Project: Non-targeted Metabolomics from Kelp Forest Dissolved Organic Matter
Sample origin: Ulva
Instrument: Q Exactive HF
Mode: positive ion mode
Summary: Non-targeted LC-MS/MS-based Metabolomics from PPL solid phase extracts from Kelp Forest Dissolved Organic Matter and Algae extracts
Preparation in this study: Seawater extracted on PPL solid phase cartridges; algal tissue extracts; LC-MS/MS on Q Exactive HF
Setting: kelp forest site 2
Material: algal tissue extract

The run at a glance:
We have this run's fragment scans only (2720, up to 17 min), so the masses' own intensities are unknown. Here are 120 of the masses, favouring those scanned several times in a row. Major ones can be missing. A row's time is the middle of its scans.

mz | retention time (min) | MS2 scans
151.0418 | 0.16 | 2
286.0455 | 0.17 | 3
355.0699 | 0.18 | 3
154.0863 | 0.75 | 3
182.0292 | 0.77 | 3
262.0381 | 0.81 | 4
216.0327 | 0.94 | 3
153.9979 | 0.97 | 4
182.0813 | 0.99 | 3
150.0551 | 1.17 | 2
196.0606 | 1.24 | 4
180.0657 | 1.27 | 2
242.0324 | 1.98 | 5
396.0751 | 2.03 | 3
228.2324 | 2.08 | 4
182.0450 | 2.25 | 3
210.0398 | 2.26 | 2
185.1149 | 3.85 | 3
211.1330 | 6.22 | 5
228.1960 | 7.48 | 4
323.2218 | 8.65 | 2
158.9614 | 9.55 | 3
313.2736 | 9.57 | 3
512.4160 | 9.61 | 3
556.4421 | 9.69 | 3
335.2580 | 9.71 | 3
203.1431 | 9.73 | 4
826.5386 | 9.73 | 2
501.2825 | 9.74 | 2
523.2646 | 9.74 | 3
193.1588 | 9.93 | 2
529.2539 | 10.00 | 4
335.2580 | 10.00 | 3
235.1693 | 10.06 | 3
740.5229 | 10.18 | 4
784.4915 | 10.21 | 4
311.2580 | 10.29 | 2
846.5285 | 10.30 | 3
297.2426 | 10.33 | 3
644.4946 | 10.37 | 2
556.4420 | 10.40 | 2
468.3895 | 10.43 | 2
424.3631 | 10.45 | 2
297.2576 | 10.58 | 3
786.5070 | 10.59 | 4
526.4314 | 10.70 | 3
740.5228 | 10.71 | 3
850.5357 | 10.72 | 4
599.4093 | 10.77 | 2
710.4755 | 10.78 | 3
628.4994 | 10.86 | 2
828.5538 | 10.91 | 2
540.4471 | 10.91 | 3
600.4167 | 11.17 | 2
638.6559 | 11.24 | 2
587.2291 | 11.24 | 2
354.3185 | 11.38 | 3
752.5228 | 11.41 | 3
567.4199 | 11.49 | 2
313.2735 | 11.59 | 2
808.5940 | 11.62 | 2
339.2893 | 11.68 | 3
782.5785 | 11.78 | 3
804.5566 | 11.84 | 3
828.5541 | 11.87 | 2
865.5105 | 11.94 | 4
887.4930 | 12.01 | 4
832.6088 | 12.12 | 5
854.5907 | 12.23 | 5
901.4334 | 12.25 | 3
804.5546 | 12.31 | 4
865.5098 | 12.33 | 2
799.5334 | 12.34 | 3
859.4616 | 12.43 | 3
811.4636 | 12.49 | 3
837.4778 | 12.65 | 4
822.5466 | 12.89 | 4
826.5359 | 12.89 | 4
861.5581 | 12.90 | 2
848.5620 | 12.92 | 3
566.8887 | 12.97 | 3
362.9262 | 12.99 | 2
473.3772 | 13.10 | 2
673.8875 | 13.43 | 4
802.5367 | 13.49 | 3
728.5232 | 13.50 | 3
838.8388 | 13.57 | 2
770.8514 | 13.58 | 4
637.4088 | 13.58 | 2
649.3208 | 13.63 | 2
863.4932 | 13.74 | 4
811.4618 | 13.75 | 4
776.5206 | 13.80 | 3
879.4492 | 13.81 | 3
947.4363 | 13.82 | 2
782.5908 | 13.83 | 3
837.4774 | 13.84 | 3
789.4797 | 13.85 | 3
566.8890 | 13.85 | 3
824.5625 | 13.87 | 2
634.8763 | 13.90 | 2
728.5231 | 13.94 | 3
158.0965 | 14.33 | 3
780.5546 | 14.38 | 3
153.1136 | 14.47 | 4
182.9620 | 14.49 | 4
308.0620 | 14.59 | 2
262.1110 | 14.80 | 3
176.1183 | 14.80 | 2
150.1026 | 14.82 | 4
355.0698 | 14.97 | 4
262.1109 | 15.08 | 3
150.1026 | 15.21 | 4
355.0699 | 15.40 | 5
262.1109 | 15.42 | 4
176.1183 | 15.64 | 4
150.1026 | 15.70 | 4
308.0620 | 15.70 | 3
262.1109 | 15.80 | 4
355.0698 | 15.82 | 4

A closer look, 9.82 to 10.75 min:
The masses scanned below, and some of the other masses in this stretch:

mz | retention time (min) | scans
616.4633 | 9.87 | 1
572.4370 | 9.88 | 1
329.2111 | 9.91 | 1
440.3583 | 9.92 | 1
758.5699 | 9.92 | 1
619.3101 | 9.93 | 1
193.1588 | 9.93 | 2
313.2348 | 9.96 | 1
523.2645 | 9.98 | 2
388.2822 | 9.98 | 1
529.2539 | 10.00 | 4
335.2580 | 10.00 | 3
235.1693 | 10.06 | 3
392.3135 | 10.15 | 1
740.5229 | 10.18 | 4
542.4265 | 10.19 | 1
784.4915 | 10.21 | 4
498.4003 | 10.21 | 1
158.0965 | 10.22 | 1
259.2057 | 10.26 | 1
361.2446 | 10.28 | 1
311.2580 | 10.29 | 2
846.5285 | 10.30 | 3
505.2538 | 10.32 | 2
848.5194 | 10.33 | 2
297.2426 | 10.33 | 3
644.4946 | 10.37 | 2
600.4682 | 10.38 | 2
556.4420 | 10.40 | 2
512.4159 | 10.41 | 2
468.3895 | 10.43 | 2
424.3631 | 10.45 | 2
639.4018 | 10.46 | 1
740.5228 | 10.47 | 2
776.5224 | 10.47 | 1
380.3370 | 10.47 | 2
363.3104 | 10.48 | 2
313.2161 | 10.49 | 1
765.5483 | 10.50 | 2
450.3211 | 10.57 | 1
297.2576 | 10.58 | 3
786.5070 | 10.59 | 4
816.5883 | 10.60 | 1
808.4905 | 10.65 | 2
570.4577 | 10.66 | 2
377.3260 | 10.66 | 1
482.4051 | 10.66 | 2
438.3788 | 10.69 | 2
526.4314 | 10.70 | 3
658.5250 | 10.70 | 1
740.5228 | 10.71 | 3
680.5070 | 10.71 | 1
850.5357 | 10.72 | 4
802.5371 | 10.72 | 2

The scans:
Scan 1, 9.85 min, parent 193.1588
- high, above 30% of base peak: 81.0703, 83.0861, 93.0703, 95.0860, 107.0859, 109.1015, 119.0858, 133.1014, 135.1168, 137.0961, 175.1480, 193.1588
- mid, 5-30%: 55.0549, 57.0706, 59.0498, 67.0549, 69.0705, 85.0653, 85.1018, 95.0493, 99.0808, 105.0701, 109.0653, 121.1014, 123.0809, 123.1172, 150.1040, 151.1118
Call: C13H21O+; most likely C13H20O as [M+H]+. No structure assigned. Estimated probability 0.80.
Ranked candidates for C13H20O [M+H]+:
beta-ionone, CC(=O)C=CC1=C(C)CCCC1(C)C (0.29)
2-methyl-3-(2,6,6-trimethylcyclohex-2-en-1-yl)prop-2-enal, CC(C=O)=CC1C(C)=CCCC1(C)C (0.04)
3a,6-dimethyl-6a-propan-2-yl-3,4-dihydro-1H-pentalen-2-one, CC1=CCC2(C)CC(=O)CC12C(C)C (0.04)
CC(C)=C1CCC2(C)CC(=O)CC12C (0.03)
something else (0.60)
Peaks:
m/z 193.1588 precursor
m/z 175.1480 C13H19+ (loss of H2O)
m/z 151.1118 C10H15O+ (loss of C3H6)
m/z 137.0961 C9H13O+ (loss of C4H8)
m/z 135.1168 C10H15+ (loss of C3H6O)
m/z 133.1014 C10H13+ (loss of C3H8O)
m/z 123.1172 C9H15+ (loss of C4H6O)
m/z 123.0809 C8H11O+ (loss of C5H10)
m/z 121.1014 C9H13+ (loss of C4H8O)
m/z 119.0858 C9H11+ (loss of C4H10O)
m/z 109.1015 C8H13+ (loss of C5H8O)
m/z 109.0653 C7H9O+ (loss of C6H12)
m/z 107.0859 C8H11+ (loss of C5H10O)
m/z 105.0701 C8H9+ (loss of C5H12O)
m/z 99.0808 C6H11O+ (loss of C7H10)
m/z 95.0860 C7H11+ (loss of C6H10O)
m/z 95.0493 C6H7O+ (loss of C7H14)
m/z 93.0703 C7H9+
m/z 85.1018 C6H13+
m/z 85.0653 C5H9O+
m/z 83.0861 C6H11+
m/z 81.0703 C6H9+
m/z 69.0705 C5H9+
m/z 67.0549 C5H7+
m/z 59.0498 C3H7O+
m/z 57.0706 C4H9+
m/z 55.0549 C4H7+

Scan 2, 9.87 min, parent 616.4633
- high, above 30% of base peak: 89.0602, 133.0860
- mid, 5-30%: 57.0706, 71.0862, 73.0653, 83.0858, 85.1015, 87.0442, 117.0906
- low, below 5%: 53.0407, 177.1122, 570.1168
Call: C30H66NO11+; most likely C30H62O11 as [M+NH4]+. No structure assigned. Estimated probability 0.98.
Ranked candidates for C30H62O11 [M+NH4]+:
CCCCCCCCCCOCCOCCOCCOCCOCCOCCOCCOCCOCCOCCO (0.46)
something else (0.54)
Peaks:
m/z 177.1122 C8H17O4+
m/z 133.0860 C6H13O3+
m/z 117.0906 C6H13O2+
m/z 89.0602 C4H9O2+
m/z 87.0442 C4H7O2+
m/z 85.1015 C6H13+
m/z 83.0858 C6H11+
m/z 73.0653 C4H9O+
m/z 71.0862 C5H11+
m/z 57.0706 C4H9+

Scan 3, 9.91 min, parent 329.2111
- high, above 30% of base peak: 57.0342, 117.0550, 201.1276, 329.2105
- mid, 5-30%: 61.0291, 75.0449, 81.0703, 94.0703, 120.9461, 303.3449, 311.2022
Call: Best ion formula, uncertain: C21H29O3+. Estimated probability 0.86.
Peaks:
m/z 329.2105 precursor
m/z 311.2022 C21H27O2+ (loss of H2O)
m/z 201.1276 C14H17O+
m/z 117.0550 C5H9O3+
m/z 81.0703 C6H9+
m/z 75.0449 C3H7O2+
m/z 61.0291 C2H5O2+
m/z 57.0342 C3H5O+

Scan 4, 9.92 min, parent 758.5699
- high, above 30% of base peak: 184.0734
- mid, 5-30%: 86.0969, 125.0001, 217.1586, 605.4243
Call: Lipid: PC 34:2 (C42H80NO8P, [M+H]+).
Peaks:
m/z 217.1586 C15H21O+
m/z 184.0734 C5H15NO4P+
m/z 125.0001 C2H6O4P+
m/z 86.0969 C5H12N+

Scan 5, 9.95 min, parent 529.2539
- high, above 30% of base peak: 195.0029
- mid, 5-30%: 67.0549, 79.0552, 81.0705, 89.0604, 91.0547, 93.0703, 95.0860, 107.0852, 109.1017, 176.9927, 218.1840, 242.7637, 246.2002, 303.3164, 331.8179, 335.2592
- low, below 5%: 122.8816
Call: Tentatively the lipid LPG 18:3 (C24H43O9P, [M+Na]+). Estimated probability 0.61.
Peaks:
m/z 335.2592 C21H35O3+
m/z 195.0029 C3H9NaO6P+
m/z 176.9927 C3H7NaO5P+
m/z 109.1017 C8H13+
m/z 107.0852 C8H11+
m/z 95.0860 C7H11+
m/z 93.0703 C7H9+
m/z 91.0547 C7H7+
m/z 89.0604 C4H9O2+
m/z 81.0705 C6H9+
m/z 79.0552 C6H7+
m/z 67.0549 C5H7+

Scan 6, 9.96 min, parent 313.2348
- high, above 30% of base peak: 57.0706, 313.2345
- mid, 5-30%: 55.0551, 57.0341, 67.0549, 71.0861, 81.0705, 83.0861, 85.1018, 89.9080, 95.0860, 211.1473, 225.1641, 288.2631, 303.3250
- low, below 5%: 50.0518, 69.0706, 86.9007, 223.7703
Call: C16H34NaO4+; most likely C16H34O4 as [M+Na]+. No structure assigned. This ion alone may not settle the call. Estimated probability 0.91.
Peaks:
m/z 313.2345 precursor
m/z 95.0860 C7H11+
m/z 85.1018 C6H13+
m/z 83.0861 C6H11+
m/z 81.0705 C6H9+
m/z 71.0861 C5H11+
m/z 69.0706 C5H9+
m/z 67.0549 C5H7+
m/z 57.0706 C4H9+
m/z 57.0341 C3H5O+
m/z 55.0551 C4H7+

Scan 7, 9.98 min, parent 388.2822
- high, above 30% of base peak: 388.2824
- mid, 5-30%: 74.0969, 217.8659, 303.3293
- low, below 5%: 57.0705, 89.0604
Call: Low-mass fragments fit 89.0604 C4H9O2+, 74.0969 C4H12N+, 57.0705 C4H9+. Often a marker: 89.0604 (polyethylene glycol unit); isomers are possible.

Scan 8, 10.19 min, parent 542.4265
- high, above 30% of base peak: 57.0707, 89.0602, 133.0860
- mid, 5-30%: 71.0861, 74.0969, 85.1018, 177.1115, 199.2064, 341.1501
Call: Tentatively CCCCCCCCCCCOCCOCCOCCOCCOCCOCCOCCOCCO or a related isomer (C27H56O9, [M+NH4]+). Estimated probability 0.59.
Peaks:
m/z 199.2064 C13H27O+
m/z 133.0860 C6H13O3+
m/z 89.0602 C4H9O2+
m/z 85.1018 C6H13+
m/z 71.0861 C5H11+
m/z 57.0707 C4H9+

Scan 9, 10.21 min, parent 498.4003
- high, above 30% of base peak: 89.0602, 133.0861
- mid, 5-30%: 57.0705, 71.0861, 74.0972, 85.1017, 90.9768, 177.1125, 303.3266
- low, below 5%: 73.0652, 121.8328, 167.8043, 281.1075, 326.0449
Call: Tentatively CCCCCCCCCCCOCCOCCOCCOCCOCCOCCOCCO or a related isomer (C25H52O8, [M+NH4]+). Estimated probability 0.68. Likely class: Organooxygen compounds.
Peaks:
m/z 177.1125 C8H17O4+
m/z 133.0861 C6H13O3+
m/z 89.0602 C4H9O2+
m/z 85.1017 C6H13+
m/z 73.0652 C4H9O+
m/z 71.0861 C5H11+
m/z 57.0705 C4H9+

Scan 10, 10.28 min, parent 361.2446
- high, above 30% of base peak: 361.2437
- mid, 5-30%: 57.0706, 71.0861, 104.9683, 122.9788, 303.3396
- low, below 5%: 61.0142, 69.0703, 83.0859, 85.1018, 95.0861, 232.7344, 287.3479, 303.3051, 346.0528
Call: Low-mass fragments fit 95.0861 C7H11+, 85.1018 C6H13+, 83.0859 C6H11+, 71.0861 C5H11+, 69.0703 C5H9+.

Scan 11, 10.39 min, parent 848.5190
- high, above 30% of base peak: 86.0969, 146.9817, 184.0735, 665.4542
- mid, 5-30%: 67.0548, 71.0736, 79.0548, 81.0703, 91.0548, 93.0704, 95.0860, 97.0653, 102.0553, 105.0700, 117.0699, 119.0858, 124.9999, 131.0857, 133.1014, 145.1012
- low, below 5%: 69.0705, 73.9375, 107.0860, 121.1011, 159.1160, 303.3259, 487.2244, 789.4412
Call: C48H76NNaO8P+; most likely C48H76NO8P as [M+Na]+. No structure assigned. Estimated probability 0.95.
Peaks:
m/z 665.4542 C36H67NaO7P+
m/z 487.2244 C25H37NaO6P+
m/z 146.9817 C2H5NaO4P+
m/z 145.1012 C11H13+
m/z 133.1014 C10H13+
m/z 131.0857 C10H11+
m/z 121.1011 C9H13+
m/z 119.0858 C9H11+
m/z 117.0699 C9H9+
m/z 107.0860 C8H11+
m/z 105.0700 C8H9+
m/z 102.0553 C4H8NO2+
m/z 97.0653 C6H9O+
m/z 95.0860 C7H11+
m/z 93.0704 C7H9+
m/z 91.0548 C7H7+
m/z 86.0969 C5H12N+
m/z 81.0703 C6H9+
m/z 79.0548 C6H7+
m/z 67.0548 C5H7+

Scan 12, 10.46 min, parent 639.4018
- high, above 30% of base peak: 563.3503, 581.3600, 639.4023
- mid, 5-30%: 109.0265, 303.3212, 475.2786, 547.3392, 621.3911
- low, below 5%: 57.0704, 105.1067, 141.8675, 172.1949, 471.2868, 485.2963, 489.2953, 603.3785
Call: Best ion formula, uncertain: C40H56NaO5+. This ion alone may not settle the call.

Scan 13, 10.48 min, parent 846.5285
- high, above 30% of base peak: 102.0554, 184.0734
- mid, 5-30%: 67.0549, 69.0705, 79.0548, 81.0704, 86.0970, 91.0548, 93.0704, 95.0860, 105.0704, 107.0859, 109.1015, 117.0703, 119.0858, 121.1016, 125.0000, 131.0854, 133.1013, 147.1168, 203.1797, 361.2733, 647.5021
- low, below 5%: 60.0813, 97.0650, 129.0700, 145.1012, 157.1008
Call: Low-mass fragments fit 133.1013 C10H13+, 121.1016 C9H13+, 119.0858 C9H11+, 117.0703 C9H9+, 109.1015 C8H13+, 107.0859 C8H11+, 105.0704 C8H9+, 102.0554 C4H8NO2+, 95.0860 C7H11+, 93.0704 C7H9+, 91.0548 C7H7+, 86.0970 C5H12N+, 81.0704 C6H9+, 79.0548 C6H7+, 69.0705 C5H9+, 67.0549 C5H7+. Often a marker: 91.0548 (benzyl or tropylium); isomers are possible.

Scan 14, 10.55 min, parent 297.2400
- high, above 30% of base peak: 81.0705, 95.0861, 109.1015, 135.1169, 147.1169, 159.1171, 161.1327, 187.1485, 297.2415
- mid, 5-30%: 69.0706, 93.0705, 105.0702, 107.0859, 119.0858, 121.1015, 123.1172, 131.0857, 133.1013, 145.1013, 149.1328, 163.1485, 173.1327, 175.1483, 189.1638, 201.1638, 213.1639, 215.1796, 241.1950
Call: The ion is C16H34NaO3+. This ion alone may not settle the call.

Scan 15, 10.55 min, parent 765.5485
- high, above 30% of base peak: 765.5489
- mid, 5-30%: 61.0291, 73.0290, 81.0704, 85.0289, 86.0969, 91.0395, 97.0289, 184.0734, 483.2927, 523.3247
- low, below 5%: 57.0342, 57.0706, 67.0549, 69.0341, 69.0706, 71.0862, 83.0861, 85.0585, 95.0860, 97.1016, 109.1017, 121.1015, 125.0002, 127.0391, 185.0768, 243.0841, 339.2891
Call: Low-mass fragments fit 127.0391 C6H7O3+, 121.1015 C9H13+, 109.1017 C8H13+, 97.1016 C7H13+, 97.0289 C5H5O2+, 95.0860 C7H11+, 91.0395 C3H7O3+, 86.0969 C5H12N+, 85.0289 C4H5O2+, 83.0861 C6H11+, 81.0704 C6H9+, 73.0290 C3H5O2+, 71.0862 C5H11+, 69.0341 C4H5O+, 61.0291 C2H5O2+.

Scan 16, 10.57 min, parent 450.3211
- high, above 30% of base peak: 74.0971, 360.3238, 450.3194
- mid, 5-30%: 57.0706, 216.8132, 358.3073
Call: Tentative formulas, best first: C26H44NO5+, score 0.63. Top candidate: [M+H]+ of C26H43NO5. If C26H44NO5+: fragments: 74.0971 C4H12N+, 57.0706 C4H9+.

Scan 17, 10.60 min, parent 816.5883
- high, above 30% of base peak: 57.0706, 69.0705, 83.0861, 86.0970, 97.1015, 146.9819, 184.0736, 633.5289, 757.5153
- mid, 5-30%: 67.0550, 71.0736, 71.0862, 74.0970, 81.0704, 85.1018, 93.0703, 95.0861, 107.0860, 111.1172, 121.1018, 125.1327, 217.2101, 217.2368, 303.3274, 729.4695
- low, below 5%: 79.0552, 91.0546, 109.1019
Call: Low-mass fragments fit 125.1327 C9H17+, 121.1018 C9H13+, 111.1172 C8H15+, 107.0860 C8H11+, 97.1015 C7H13+, 95.0861 C7H11+, 93.0703 C7H9+, 86.0970 C5H12N+, 85.1018 C6H13+, 83.0861 C6H11+, 81.0704 C6H9+, 74.0970 C4H12N+, 71.0862 C5H11+, 69.0705 C5H9+.

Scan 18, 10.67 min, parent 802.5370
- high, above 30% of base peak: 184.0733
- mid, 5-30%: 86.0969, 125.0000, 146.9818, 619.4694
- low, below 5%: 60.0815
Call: C46H77NO8P+; most likely C46H76NO8P as [M+H]+. No structure assigned. Estimated probability 0.84. Likely class: Glycerophospholipids.
Peaks:
m/z 184.0733 C5H15NO4P+
m/z 125.0000 C2H6O4P+
m/z 86.0969 C5H12N+
m/z 60.0815 C3H10N+

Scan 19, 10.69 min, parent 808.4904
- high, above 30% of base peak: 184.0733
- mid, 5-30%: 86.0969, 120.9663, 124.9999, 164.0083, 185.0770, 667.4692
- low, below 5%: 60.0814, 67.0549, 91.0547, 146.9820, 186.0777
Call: Best ion formula, uncertain: C45H72NNaO8P+. Estimated probability 0.78. Likely class: Glycerophospholipids. A better scan would help confirm this.
Peaks:
m/z 164.0083 C2H8NNaO4P+
m/z 86.0969 C5H12N+

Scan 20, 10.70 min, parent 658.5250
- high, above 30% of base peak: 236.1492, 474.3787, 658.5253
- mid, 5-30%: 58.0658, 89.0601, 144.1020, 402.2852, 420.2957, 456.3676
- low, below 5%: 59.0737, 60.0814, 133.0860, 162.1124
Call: Best ion formula, uncertain: C37H72NO8+.
Peaks:
m/z 658.5253 precursor
m/z 402.2852 C21H40NO6+
m/z 236.1492 C10H22NO5+
m/z 162.1124 C7H16NO3+
m/z 144.1020 C7H14NO2+
m/z 58.0658 C3H8N+

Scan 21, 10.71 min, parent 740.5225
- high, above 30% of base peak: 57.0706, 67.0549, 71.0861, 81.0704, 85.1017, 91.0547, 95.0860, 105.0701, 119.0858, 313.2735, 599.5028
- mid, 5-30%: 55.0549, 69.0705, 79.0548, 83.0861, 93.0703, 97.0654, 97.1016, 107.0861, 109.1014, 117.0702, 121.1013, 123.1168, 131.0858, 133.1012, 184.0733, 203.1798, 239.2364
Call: The ion is C41H75NO8P+. Estimated probability 1.00.
Peaks:
m/z 203.1798 C15H23+
m/z 184.0733 C5H15NO4P+
m/z 133.1012 C10H13+
m/z 131.0858 C10H11+
m/z 123.1168 C9H15+
m/z 121.1013 C9H13+
m/z 119.0858 C9H11+
m/z 117.0702 C9H9+
m/z 109.1014 C8H13+
m/z 107.0861 C8H11+
m/z 105.0701 C8H9+
m/z 97.1016 C7H13+
m/z 97.0654 C6H9O+
m/z 95.0860 C7H11+
m/z 93.0703 C7H9+
m/z 91.0547 C7H7+
m/z 85.1017 C6H13+
m/z 83.0861 C6H11+
m/z 81.0704 C6H9+
m/z 79.0548 C6H7+
m/z 71.0861 C5H11+
m/z 69.0705 C5H9+
m/z 67.0549 C5H7+
m/z 57.0706 C4H9+
m/z 55.0549 C4H7+

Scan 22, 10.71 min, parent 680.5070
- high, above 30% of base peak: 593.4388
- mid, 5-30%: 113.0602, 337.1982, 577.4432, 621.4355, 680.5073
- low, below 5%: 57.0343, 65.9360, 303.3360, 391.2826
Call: Best ion formula, uncertain: C37H71NNaO8+. This ion alone may not settle the call.

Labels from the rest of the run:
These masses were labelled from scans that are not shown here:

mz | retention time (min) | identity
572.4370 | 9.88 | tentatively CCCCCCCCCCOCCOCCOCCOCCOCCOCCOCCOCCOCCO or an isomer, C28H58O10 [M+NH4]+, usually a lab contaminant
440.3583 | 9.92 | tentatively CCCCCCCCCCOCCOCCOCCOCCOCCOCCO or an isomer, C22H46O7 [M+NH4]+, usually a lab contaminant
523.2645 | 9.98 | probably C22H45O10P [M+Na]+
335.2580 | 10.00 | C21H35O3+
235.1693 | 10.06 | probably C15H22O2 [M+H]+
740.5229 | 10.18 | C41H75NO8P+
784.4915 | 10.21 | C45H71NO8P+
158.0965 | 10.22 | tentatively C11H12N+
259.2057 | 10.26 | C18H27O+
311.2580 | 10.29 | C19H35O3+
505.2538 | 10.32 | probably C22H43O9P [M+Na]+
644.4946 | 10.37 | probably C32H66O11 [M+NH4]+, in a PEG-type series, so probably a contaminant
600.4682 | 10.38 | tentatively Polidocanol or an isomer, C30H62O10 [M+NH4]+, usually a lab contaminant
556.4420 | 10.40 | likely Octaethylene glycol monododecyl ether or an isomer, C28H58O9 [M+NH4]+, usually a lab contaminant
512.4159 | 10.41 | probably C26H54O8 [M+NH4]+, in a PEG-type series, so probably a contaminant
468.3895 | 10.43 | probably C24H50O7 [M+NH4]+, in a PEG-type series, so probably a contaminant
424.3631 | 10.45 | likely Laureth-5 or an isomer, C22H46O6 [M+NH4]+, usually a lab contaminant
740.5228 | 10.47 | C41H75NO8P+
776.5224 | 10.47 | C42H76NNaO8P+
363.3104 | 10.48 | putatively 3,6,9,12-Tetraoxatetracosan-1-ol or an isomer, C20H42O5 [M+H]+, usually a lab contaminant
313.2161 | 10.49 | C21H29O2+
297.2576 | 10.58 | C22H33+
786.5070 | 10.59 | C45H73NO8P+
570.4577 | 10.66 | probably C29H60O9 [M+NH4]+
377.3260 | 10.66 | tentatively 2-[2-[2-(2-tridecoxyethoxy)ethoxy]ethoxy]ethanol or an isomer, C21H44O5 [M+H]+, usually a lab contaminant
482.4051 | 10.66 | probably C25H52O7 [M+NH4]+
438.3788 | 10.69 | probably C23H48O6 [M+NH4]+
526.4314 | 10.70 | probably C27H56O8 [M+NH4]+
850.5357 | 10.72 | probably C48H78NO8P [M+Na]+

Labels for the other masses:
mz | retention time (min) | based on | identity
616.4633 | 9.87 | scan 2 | probably C30H62O11 [M+NH4]+, in a PEG-type series, so probably a contaminant
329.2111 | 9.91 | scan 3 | tentatively C21H29O3+
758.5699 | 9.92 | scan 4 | PC 34:2, C42H80NO8P [M+H]+
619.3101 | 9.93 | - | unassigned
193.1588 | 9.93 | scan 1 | probably C13H20O [M+H]+
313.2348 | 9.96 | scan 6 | probably C16H34O4 [M+Na]+
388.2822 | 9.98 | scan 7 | unassigned
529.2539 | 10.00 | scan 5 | tentatively LPG 18:3, C24H43O9P [M+Na]+
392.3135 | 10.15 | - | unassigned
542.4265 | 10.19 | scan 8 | tentatively CCCCCCCCCCCOCCOCCOCCOCCOCCOCCOCCOCCO or an isomer, C27H56O9 [M+NH4]+, usually a lab contaminant
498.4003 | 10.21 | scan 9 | tentatively CCCCCCCCCCCOCCOCCOCCOCCOCCOCCOCCO or an isomer, C25H52O8 [M+NH4]+, usually a lab contaminant
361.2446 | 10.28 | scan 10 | unassigned
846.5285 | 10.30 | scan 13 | unassigned
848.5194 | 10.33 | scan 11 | probably C48H76NO8P [M+Na]+
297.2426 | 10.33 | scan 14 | probably C16H34NaO3+
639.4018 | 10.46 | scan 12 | tentatively C40H56NaO5+
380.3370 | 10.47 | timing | probably [M+NH4]+ of the molecule that gives 363.3104 (putatively 3,6,9,12-Tetraoxatetracosan-1-ol or an isomer), usually a lab contaminant
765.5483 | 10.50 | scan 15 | unassigned
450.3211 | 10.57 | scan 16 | unassigned
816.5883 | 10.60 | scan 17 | unassigned
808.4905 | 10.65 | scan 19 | tentatively C45H72NNaO8P+
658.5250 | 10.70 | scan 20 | tentatively C37H72NO8+
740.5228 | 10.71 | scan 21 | C41H75NO8P+
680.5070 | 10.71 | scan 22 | tentatively C37H71NNaO8+
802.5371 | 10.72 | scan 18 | probably C46H76NO8P [M+H]+

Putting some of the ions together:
- At 10.48 min, 2 masses probably come from one molecule, putatively 3,6,9,12-Tetraoxatetracosan-1-ol or an isomer (C20H42O5), usually a lab contaminant: 363.3104 [M+H]+ and 380.3370 [M+NH4]+.